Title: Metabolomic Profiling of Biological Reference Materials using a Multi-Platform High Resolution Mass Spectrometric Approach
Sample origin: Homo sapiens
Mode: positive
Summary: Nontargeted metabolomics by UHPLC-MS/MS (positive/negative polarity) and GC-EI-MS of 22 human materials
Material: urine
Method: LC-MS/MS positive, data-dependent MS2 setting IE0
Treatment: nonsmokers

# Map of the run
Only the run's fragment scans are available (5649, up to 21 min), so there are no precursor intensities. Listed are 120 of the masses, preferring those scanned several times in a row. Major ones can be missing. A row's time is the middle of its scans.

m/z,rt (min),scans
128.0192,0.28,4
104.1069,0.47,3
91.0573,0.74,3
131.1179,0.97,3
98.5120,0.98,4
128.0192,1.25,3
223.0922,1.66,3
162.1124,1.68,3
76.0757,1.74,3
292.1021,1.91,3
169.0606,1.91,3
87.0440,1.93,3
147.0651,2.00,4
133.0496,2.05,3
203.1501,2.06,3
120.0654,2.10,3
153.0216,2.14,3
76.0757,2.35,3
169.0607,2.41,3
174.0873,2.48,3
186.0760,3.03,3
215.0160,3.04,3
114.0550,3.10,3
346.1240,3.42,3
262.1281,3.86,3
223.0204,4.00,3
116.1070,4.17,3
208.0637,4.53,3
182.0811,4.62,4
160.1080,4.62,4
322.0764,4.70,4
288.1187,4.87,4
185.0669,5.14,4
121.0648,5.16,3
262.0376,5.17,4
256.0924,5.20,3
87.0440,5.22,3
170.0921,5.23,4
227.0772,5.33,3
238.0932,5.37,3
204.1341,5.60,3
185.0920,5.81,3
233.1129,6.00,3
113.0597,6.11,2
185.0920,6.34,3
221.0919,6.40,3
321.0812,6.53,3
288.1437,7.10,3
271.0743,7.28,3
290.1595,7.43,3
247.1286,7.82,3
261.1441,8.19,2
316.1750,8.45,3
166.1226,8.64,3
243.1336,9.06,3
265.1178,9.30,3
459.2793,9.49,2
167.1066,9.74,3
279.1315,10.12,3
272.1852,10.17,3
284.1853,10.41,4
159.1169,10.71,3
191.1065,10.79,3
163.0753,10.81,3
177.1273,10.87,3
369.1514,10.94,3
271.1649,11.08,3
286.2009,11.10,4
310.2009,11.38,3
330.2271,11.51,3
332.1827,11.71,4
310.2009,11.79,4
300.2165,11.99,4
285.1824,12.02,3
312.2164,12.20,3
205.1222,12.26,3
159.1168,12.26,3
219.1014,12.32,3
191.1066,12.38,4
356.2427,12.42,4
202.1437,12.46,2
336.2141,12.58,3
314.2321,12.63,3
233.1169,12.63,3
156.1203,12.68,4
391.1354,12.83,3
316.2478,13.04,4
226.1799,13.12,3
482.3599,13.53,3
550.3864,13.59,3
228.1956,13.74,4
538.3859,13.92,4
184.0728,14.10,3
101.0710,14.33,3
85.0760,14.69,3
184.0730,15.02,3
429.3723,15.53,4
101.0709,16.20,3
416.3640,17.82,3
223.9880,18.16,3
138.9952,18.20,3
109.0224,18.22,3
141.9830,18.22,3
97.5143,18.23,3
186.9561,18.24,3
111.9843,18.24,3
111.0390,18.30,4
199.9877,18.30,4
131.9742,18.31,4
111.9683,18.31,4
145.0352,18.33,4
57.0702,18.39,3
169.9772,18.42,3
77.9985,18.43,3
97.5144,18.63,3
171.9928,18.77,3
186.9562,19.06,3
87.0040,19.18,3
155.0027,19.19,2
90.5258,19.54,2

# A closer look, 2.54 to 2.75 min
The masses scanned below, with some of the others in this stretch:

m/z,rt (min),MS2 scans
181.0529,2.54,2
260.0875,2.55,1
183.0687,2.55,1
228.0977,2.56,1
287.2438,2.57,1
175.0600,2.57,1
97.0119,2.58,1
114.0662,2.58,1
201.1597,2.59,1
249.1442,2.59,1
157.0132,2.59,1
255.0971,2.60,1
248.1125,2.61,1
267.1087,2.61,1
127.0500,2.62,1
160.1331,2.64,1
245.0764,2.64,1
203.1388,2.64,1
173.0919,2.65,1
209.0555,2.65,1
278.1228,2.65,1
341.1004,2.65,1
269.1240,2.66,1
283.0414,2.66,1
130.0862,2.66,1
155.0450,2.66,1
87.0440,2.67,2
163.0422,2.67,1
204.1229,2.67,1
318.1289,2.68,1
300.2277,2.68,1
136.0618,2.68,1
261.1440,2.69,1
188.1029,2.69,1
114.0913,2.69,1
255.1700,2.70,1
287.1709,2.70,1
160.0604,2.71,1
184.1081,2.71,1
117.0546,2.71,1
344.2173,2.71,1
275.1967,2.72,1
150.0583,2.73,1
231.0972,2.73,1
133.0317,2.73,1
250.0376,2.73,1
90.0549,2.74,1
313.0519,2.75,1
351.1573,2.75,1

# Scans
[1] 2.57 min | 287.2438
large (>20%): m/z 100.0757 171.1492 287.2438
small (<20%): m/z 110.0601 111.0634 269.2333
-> [M+H]+ of C14H30N4O2, probably N1,N12-Diacetylspermine, CC(=O)NCCCNCCCCNCCCNC(C)=O. Class: Carboximidic acids and derivatives.
Candidates for C14H30N4O2 [M+H]+, with the chance of each: N1,N12-Diacetylspermine, CC(=O)NCCCNCCCCNCCCNC(C)=O (71%) | none of these (29%)
Assigned peaks: 287.2438 C14H31N4O2+ precursor | 269.2333 C14H29N4O+ (H2O lost) | 171.1492 C9H19N2O+ (piece *CCCCNCCCNC(C)=O) | 110.0601 C6H8NO+ | 100.0757 C5H10NO+ (piece *CCCNC(C)=O)

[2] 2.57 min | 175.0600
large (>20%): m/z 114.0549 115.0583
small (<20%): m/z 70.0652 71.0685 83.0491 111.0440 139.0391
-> Tentative composition C7H11O5+. Much of the strong signal is not assigned to this ion.

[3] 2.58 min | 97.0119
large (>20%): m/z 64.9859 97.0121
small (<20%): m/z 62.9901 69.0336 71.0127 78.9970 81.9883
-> Mass differences fit CH4O to 64.9859.

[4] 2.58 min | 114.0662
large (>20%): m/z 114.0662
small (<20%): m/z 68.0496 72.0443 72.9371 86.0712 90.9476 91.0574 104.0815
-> [M+H]+ of C4H7N3O; probably Creatinine, CN1CC(=O)NC1=N or a near isomer.

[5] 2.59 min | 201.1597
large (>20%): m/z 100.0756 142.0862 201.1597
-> The ion is C10H21N2O2+.
Candidates for C10H21N2O2 [M]+, with the chance of each: CC(=O)CC(C[N+](C)(C)C)NC(C)=O (in silico) (14%) | CC(=O)NC(=O)CCCC[N+](C)(C)C (in silico) (5%) | none of these (81%)
Assigned peaks: 201.1597 C10H21N2O2+ precursor | 142.0862 C7H12NO2+ (C3H9N lost) | 100.0756 C5H10NO+

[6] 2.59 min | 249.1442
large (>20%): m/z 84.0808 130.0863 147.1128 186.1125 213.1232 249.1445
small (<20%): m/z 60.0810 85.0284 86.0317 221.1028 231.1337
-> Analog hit: C4:0 N-Acyl Lysine | CCCC(=O)NCCCCC(N)C(=O)O | [M+H]+ | delta +31.9898 | +O2. So [M+H]+ of C10H20N2O5. The formula is firmer than the structure.
Assigned peaks: 249.1445 C10H21N2O5+ precursor | 231.1337 C10H19N2O4+ (H2O lost) | 213.1232 C10H17N2O3+ (2 H2O lost) | 186.1125 C9H16NO3+ (CH5NO2 lost) | 147.1128 C6H15N2O2+ | 130.0863 C6H12NO2+ | 84.0808 C5H10N+

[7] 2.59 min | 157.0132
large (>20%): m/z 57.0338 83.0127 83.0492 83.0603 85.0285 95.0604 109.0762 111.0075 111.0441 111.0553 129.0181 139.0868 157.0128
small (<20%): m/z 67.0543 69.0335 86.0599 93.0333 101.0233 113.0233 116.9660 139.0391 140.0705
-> Tentative composition C6H5O5+.

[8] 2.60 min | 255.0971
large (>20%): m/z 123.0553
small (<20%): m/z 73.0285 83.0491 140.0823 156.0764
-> Tentative: Nicotinamide riboside (C11H15N2O5, [M]+), NC(=O)c1ccc[n+](C2OC(CO)C(O)C2O)c1, or a close isomer.
Assigned peaks: 123.0553 C6H7N2O+ | 73.0285 C3H5O2+

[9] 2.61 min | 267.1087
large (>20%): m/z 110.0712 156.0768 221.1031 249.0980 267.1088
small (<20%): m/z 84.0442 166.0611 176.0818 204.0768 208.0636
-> The ion is C11H15N4O4+.
Candidates, with the chance of each: O=C1CCC(C(=O)NC(Cc2cnc[nH]2)C(=O)O)N1 as [M+H]+ (6%) | Glutamylhistidine, NC(CCC(=O)O)C(=O)NC(Cc1c[nH]cn1)C(=O)O as [M+H-H2O]+ (6%) | none of these (88%)
Assigned peaks: 267.1088 C11H15N4O4+ precursor | 249.0980 C11H13N4O3+ (H2O lost) | 221.1031 C10H13N4O2+ (CH2O2 lost) | 204.0768 C10H10N3O2+ (CH5NO2 lost) | 176.0818 C9H10N3O+ (C2H5NO3 lost) | 166.0611 C7H8N3O2+ | 156.0768 C6H10N3O2+ | 110.0712 C5H8N3+ | 84.0442 C4H6NO+

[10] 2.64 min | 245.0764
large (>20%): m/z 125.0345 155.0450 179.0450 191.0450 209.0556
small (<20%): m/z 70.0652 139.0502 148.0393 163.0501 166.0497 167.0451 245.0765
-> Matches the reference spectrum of Pseudouridine. Formula C9H12N2O6, ion [M+H]+, structure OCC1OC(c2cnc(O)nc2O)C(O)C1O. Stereochemistry is not determined.
Assigned peaks: 245.0765 C9H13N2O6+ precursor | 209.0556 C9H9N2O4+ (2 H2O lost) | 191.0450 C9H7N2O3+ (3 H2O lost) | 179.0450 C8H7N2O3+ | 167.0451 C7H7N2O3+ (C2H6O3 lost) | 166.0497 C8H8NO3+ (CH5NO3 lost) | 163.0501 C8H7N2O2+ | 155.0450 C6H7N2O3+ (C3H6O3 lost) | 148.0393 C8H6NO2+ | 139.0502 C6H7N2O2+ | 125.0345 C5H5N2O2+

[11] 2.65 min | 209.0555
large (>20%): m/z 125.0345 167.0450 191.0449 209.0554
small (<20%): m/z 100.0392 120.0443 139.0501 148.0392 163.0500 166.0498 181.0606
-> Elutes with scan 10, and the two masses fit one molecule, C9H12N2O6, as [M+H]+ there and [M+H-2H2O]+ here. That would make the ion C9H9N2O4+.
Assigned peaks: 209.0554 C9H9N2O4+ precursor | 191.0449 C9H7N2O3+ (H2O lost) | 181.0606 C8H9N2O3+ (CO lost) | 167.0450 C7H7N2O3+ (C2H2O lost) | 166.0498 C8H8NO3+ (HNCO lost) | 163.0500 C8H7N2O2+ (CH2O2 lost) | 148.0392 C8H6NO2+ (CH3NO2 lost) | 139.0501 C6H7N2O2+ (C3H2O2 lost) | 125.0345 C5H5N2O2+ (C4H4O2 lost) | 120.0443 C7H6NO+ (C2H3NO3 lost) | 100.0392 C4H6NO2+

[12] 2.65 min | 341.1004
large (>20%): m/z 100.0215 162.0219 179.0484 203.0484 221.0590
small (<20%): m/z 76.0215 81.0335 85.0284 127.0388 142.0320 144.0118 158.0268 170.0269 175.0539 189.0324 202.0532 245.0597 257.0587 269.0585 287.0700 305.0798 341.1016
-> Likely formula C11H20N2O8S ([M+H]+, ion C11H21N2O8S+).
Assigned peaks: 341.1016 C11H21N2O8S+ precursor | 305.0798 C11H17N2O6S+ (2 H2O lost) | 287.0700 C11H15N2O5S+ (3 H2O lost) | 269.0585 C11H13N2O4S+ | 257.0587 C10H13N2O4S+ | 245.0597 C9H13N2O4S+ | 221.0590 C7H13N2O4S+ | 203.0484 C7H11N2O3S+ | 202.0532 C8H12NO3S+ | 189.0324 C6H9N2O3S+ | 179.0484 C5H11N2O3S+ | 175.0539 C6H11N2O2S+ | 170.0269 C7H8NO2S+ | 162.0219 C5H8NO3S+ | 158.0268 C6H8NO2S+ | 144.0118 C5H6NO2S+ | 142.0320 C6H8NOS+ | 127.0388 C6H7O3+ | 100.0215 C4H6NS+ | 85.0284 C4H5O2+ | 81.0335 C5H5O+ | 76.0215 C2H6NS+

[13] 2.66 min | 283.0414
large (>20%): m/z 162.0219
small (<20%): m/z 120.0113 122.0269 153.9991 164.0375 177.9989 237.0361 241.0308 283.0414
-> [M+H]+ of C8H14N2O5S2, probably n-monoacetylcystine, CC(=O)NC(CSSCC(N)C(=O)O)C(=O)O.
Candidates for C8H14N2O5S2 [M+H]+, with the chance of each: n-monoacetylcystine, CC(=O)NC(CSSCC(N)C(=O)O)C(=O)O (74%) | none of these (26%)
Assigned peaks: 283.0414 C8H15N2O5S2+ precursor | 241.0308 C6H13N2O4S2+ (C2H2O lost) | 237.0361 C7H13N2O3S2+ (CH2O2 lost) | 177.9989 C5H8NO2S2+ | 164.0375 C5H10NO3S+ (piece *SCC(NC(C)=O)C(=O)O) | 162.0219 C5H8NO3S+ (piece *SCC(NC(C)=O)C(=O)O) | 153.9991 C3H8NO2S2+ | 122.0269 C3H8NO2S+ | 120.0113 C3H6NO2S+

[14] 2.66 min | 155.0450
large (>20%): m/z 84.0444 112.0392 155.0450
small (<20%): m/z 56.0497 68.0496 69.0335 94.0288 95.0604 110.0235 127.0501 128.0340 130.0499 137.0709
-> The ion is C6H7N2O3+.
Assigned peaks: 155.0450 C6H7N2O3+ precursor | 128.0340 C5H6NO3+ (HCN lost) | 127.0501 C5H7N2O2+ (CO lost) | 112.0392 C5H6NO2+ (HNCO lost) | 110.0235 C5H4NO2+ (CH3NO lost) | 94.0288 C5H4NO+ (CH3NO2 lost) | 84.0444 C4H6NO+ (C2HNO2 lost) | 69.0335 C4H5O+ (C2H2N2O2 lost) | 68.0496 C4H6N+ (C2HNO3 lost) | 56.0497 C3H6N+ (C3HNO3 lost)

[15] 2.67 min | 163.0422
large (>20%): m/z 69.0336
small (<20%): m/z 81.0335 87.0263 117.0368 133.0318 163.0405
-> Tentative composition C6H11O3S+.
Assigned peaks: 163.0405 C6H11O3S+ precursor | 133.0318 C5H9O2S+ (CH2O lost) | 117.0368 C5H9OS+ (CH2O2 lost) | 87.0263 C4H7S+ (C2H4O3 lost) | 81.0335 C5H5O+ | 69.0336 C4H5O+ (C2H6O2S lost)

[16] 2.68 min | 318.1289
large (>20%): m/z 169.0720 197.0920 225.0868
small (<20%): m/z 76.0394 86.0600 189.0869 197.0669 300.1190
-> Likely formula C12H19N3O7 ([M+H]+, ion C12H20N3O7+).
Candidates for C12H19N3O7 [M+H]+, with the chance of each: NC(CCC(=O)O)C(=O)N1CCC(O)C1C(=O)NCC(=O)O (in silico) (7%) | NC(CCC(=O)O)C(=O)N1CC(O)CC1C(=O)NCC(=O)O (in silico) (6%) | none of these (87%)
Assigned peaks: 300.1190 C12H18N3O6+ (H2O lost) | 225.0868 C10H13N2O4+ (C2H7NO3 lost) | 197.0920 C9H13N2O3+ | 189.0869 C7H13N2O4+ | 86.0600 C4H8NO+ | 76.0394 C2H6NO2+

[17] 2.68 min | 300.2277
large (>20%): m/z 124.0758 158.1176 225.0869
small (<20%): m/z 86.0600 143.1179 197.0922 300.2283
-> Tentative formulas, best first: C15H30N3O3+, score 0.70. If right, neutral C15H29N3O3, [M+H]+. Assuming C15H30N3O3+: assigned product ions: 158.1176 C8H16NO2+, 143.1179 C7H15N2O+, 124.0758 C7H10NO+, 86.0600 C4H8NO+.

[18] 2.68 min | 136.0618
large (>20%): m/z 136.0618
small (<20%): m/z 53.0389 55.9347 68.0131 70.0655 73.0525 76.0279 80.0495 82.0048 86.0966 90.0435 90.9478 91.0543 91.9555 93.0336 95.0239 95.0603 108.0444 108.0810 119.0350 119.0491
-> Tentative composition C5H6N5+.

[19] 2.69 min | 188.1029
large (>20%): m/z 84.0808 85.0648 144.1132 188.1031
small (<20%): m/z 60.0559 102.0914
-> Likely formula C7H13N3O3 ([M+H]+, ion C7H14N3O3+).
Candidates for C7H13N3O3 [M+H]+, with the chance of each: 6-(diaminomethylideneamino)-2-oxohexanoic acid, NC(N)=NCCCCC(=O)C(=O)O (37%) | 5-guanidino-3-methyl-2-oxopentanoic acid, CC(CCNC(=N)N)C(=O)C(=O)O (10%) | none of these (53%)
Assigned peaks: 188.1031 C7H14N3O3+ precursor | 144.1132 C6H14N3O+ (CO2 lost) | 102.0914 C5H12NO+ (C2H2N2O2 lost) | 85.0648 C5H9O+ | 84.0808 C5H10N+

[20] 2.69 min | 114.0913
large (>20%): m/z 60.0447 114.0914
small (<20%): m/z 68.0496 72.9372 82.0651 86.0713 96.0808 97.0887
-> The ion is C6H12NO+.
Assigned peaks: 114.0914 C6H12NO+ precursor | 96.0808 C6H10N+ (H2O lost) | 82.0651 C5H8N+ (CH4O lost) | 68.0496 C4H6N+ (C2H6O lost) | 60.0447 C2H6NO+ (C4H6 lost)

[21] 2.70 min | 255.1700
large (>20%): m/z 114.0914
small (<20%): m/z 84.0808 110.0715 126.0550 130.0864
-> Tentative composition C13H23N2O3+. Another ion of the same compound would help confirm this.
Assigned peaks: 130.0864 C6H12NO2+ | 126.0550 C6H8NO2+ | 114.0914 C6H12NO+ | 84.0808 C5H10N+

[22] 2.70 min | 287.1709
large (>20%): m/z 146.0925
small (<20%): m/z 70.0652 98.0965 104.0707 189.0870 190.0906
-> Tentative composition C12H23N4O4+. Another ion of the same compound would help confirm this.
Assigned peaks: 189.0870 C7H13N2O4+ (C5H10N2 lost) | 146.0925 C5H12N3O2+ | 104.0707 C4H10NO2+ | 98.0965 C6H12N+ | 70.0652 C4H8N+

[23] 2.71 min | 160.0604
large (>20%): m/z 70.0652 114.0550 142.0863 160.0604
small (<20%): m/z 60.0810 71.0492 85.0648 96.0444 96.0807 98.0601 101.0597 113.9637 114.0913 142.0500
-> The ion is C6H10NO4+.
Assigned peaks: 160.0604 C6H10NO4+ precursor | 142.0500 C6H8NO3+ (H2O lost) | 114.0550 C5H8NO2+ (CH2O2 lost) | 101.0597 C5H9O2+ (CHNO2 lost) | 98.0601 C5H8NO+ (CH2O3 lost) | 96.0444 C5H6NO+ (CH2O2 + H2O lost) | 85.0648 C5H9O+ (CHNO3 lost) | 71.0492 C4H7O+ (C2H3NO3 lost) | 70.0652 C4H8N+ (C2H2O4 lost) | 60.0810 C3H10N+ (C3O4 lost)

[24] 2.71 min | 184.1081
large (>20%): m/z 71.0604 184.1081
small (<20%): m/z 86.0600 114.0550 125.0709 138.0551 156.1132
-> Likely formula C8H13N3O2 ([M+H]+, ion C8H14N3O2+).
Assigned peaks: 184.1081 C8H14N3O2+ precursor | 156.1132 C7H14N3O+ (CO lost) | 138.0551 C7H8NO2+ (CH6N2 lost) | 125.0709 C6H9N2O+ (C2H5NO lost) | 114.0550 C5H8NO2+ (C3H6N2 lost) | 86.0600 C4H8NO+ (C4H6N2O lost) | 71.0604 C3H7N2+

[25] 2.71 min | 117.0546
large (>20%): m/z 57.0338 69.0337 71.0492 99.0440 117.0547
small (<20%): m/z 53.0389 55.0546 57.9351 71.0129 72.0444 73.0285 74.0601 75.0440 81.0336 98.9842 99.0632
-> Likely formula C5H8O3 ([M+H]+, ion C5H9O3+).
Candidates, with the chance of each: 3,7-dioxabicyclo[4.1.0]heptan-5-ol, OC1COCC2OC12 as [M+H]+ (5%) | 2,5-Anhydro-xylitol, OCC1OCC(O)C1O as [M+H-H2O]+ (4%) | 2-(hydroxymethyl)-2,3-dihydrofuran-3-ol, OCC1OC=CC1O as [M+H]+ (4%) | 2,6-dioxabicyclo[3.2.0]heptan-4-ol, OC1COC2COC12 as [M+H]+ (3%) | none of these (84%)
Assigned peaks: 117.0547 C5H9O3+ precursor | 99.0440 C5H7O2+ (H2O lost) | 81.0336 C5H5O+ (2 H2O lost) | 75.0440 C3H7O2+ (C2H2O lost) | 73.0285 C3H5O2+ (C2H4O lost) | 71.0492 C4H7O+ (CH2O2 lost) | 71.0129 C3H3O2+ (C2H6O lost) | 69.0337 C4H5O+ (CH4O2 lost) | 57.0338 C3H5O+ (C2H4O2 lost) | 55.0546 C4H7+ (CH2O3 lost) | 53.0389 C4H5+ (CH2O2 + H2O lost)

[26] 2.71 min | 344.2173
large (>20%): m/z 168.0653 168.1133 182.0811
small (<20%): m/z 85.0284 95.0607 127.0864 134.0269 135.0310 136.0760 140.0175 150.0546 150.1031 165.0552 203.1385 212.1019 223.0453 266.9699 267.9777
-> By mass alone: 168.1133 C8H14N3O+, 168.0653 C8H10NO3+, 136.0760 C8H10NO+, 95.0607 C5H7N2+, 85.0284 C4H5O2+.

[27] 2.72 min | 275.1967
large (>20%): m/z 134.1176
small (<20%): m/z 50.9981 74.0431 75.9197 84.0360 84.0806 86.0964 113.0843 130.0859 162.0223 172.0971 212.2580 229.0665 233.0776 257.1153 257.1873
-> Likely formula C13H26N2O4 ([M+H]+, ion C13H27N2O4+).
Assigned peaks: 172.0971 C8H14NO3+ | 134.1176 C6H16NO2+ | 130.0859 C6H12NO2+ | 86.0964 C5H12N+ | 84.0806 C5H10N+

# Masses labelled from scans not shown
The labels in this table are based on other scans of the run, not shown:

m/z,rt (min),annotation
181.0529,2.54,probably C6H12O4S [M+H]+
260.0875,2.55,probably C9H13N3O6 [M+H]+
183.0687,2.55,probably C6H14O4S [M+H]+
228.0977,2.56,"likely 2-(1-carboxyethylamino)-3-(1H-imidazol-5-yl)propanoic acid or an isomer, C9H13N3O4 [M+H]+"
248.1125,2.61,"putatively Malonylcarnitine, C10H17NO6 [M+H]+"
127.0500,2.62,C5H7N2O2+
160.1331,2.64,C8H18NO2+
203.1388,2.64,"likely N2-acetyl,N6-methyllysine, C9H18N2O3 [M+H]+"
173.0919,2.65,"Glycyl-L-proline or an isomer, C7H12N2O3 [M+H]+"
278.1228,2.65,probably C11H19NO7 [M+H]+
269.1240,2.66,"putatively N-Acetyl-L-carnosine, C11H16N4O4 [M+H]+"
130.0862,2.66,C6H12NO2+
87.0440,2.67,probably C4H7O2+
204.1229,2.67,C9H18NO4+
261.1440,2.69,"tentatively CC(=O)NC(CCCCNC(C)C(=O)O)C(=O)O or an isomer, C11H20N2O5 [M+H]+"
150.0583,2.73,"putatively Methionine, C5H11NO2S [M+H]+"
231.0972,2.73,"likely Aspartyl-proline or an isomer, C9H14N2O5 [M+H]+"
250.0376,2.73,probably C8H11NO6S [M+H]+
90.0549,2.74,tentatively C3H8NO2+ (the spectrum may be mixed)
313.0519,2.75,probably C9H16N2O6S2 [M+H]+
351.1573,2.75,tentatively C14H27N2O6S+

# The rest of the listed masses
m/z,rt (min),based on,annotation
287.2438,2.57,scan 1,"likely N1,N12-Diacetylspermine, C14H30N4O2 [M+H]+"
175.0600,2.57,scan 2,tentatively C7H11O5+ (the spectrum may be mixed)
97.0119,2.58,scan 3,unknown
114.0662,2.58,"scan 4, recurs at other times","likely Creatinine or an isomer, C4H7N3O [M+H]+ (perhaps background, or a peak's tail)"
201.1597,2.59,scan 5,C10H21N2O2+
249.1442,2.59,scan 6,probably C10H20N2O5 [M+H]+
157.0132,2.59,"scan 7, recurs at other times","tentatively C6H5O5+ (perhaps background, or a peak's tail)"
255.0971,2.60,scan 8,"tentatively Nicotinamide riboside or an isomer, C11H15N2O5 [M]+"
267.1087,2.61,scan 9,C11H15N4O4+
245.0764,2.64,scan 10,"putatively Pseudouridine, C9H12N2O6 [M+H]+"
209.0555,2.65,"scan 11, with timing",probably [M+H-2H2O]+ of the molecule that gives 245.0764 (putatively Pseudouridine)
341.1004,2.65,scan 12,probably C11H20N2O8S [M+H]+
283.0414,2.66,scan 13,"likely n-monoacetylcystine, C8H14N2O5S2 [M+H]+"
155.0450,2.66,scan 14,C6H7N2O3+
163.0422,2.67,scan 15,tentatively C6H11O3S+
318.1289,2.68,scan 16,probably C12H19N3O7 [M+H]+
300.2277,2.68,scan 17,unknown
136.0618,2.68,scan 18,tentatively C5H6N5+
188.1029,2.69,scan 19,probably C7H13N3O3 [M+H]+
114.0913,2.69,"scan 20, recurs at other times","C6H12NO+ (perhaps background, or a peak's tail)"
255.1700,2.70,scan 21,tentatively C13H23N2O3+
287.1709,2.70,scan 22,tentatively C12H23N4O4+
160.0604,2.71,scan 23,C6H10NO4+
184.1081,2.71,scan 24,probably C8H13N3O2 [M+H]+
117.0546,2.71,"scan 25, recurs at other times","probably C5H8O3 [M+H]+ (perhaps background, or a peak's tail)"
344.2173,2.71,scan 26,unknown
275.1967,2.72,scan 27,probably C13H26N2O4 [M+H]+
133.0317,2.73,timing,probably [M+H-NH3]+ of the molecule that gives 150.0583 (putatively Methionine)

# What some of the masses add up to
- At 2.64 min, 2 masses probably come from one molecule, putatively Pseudouridine (C9H12N2O6): 245.0764 [M+H]+ and 209.0555 [M+H-2H2O]+.
- At 2.73 min, 2 masses probably come from one molecule, putatively Methionine (C5H11NO2S): 150.0583 [M+H]+ and 133.0317 [M+H-NH3]+.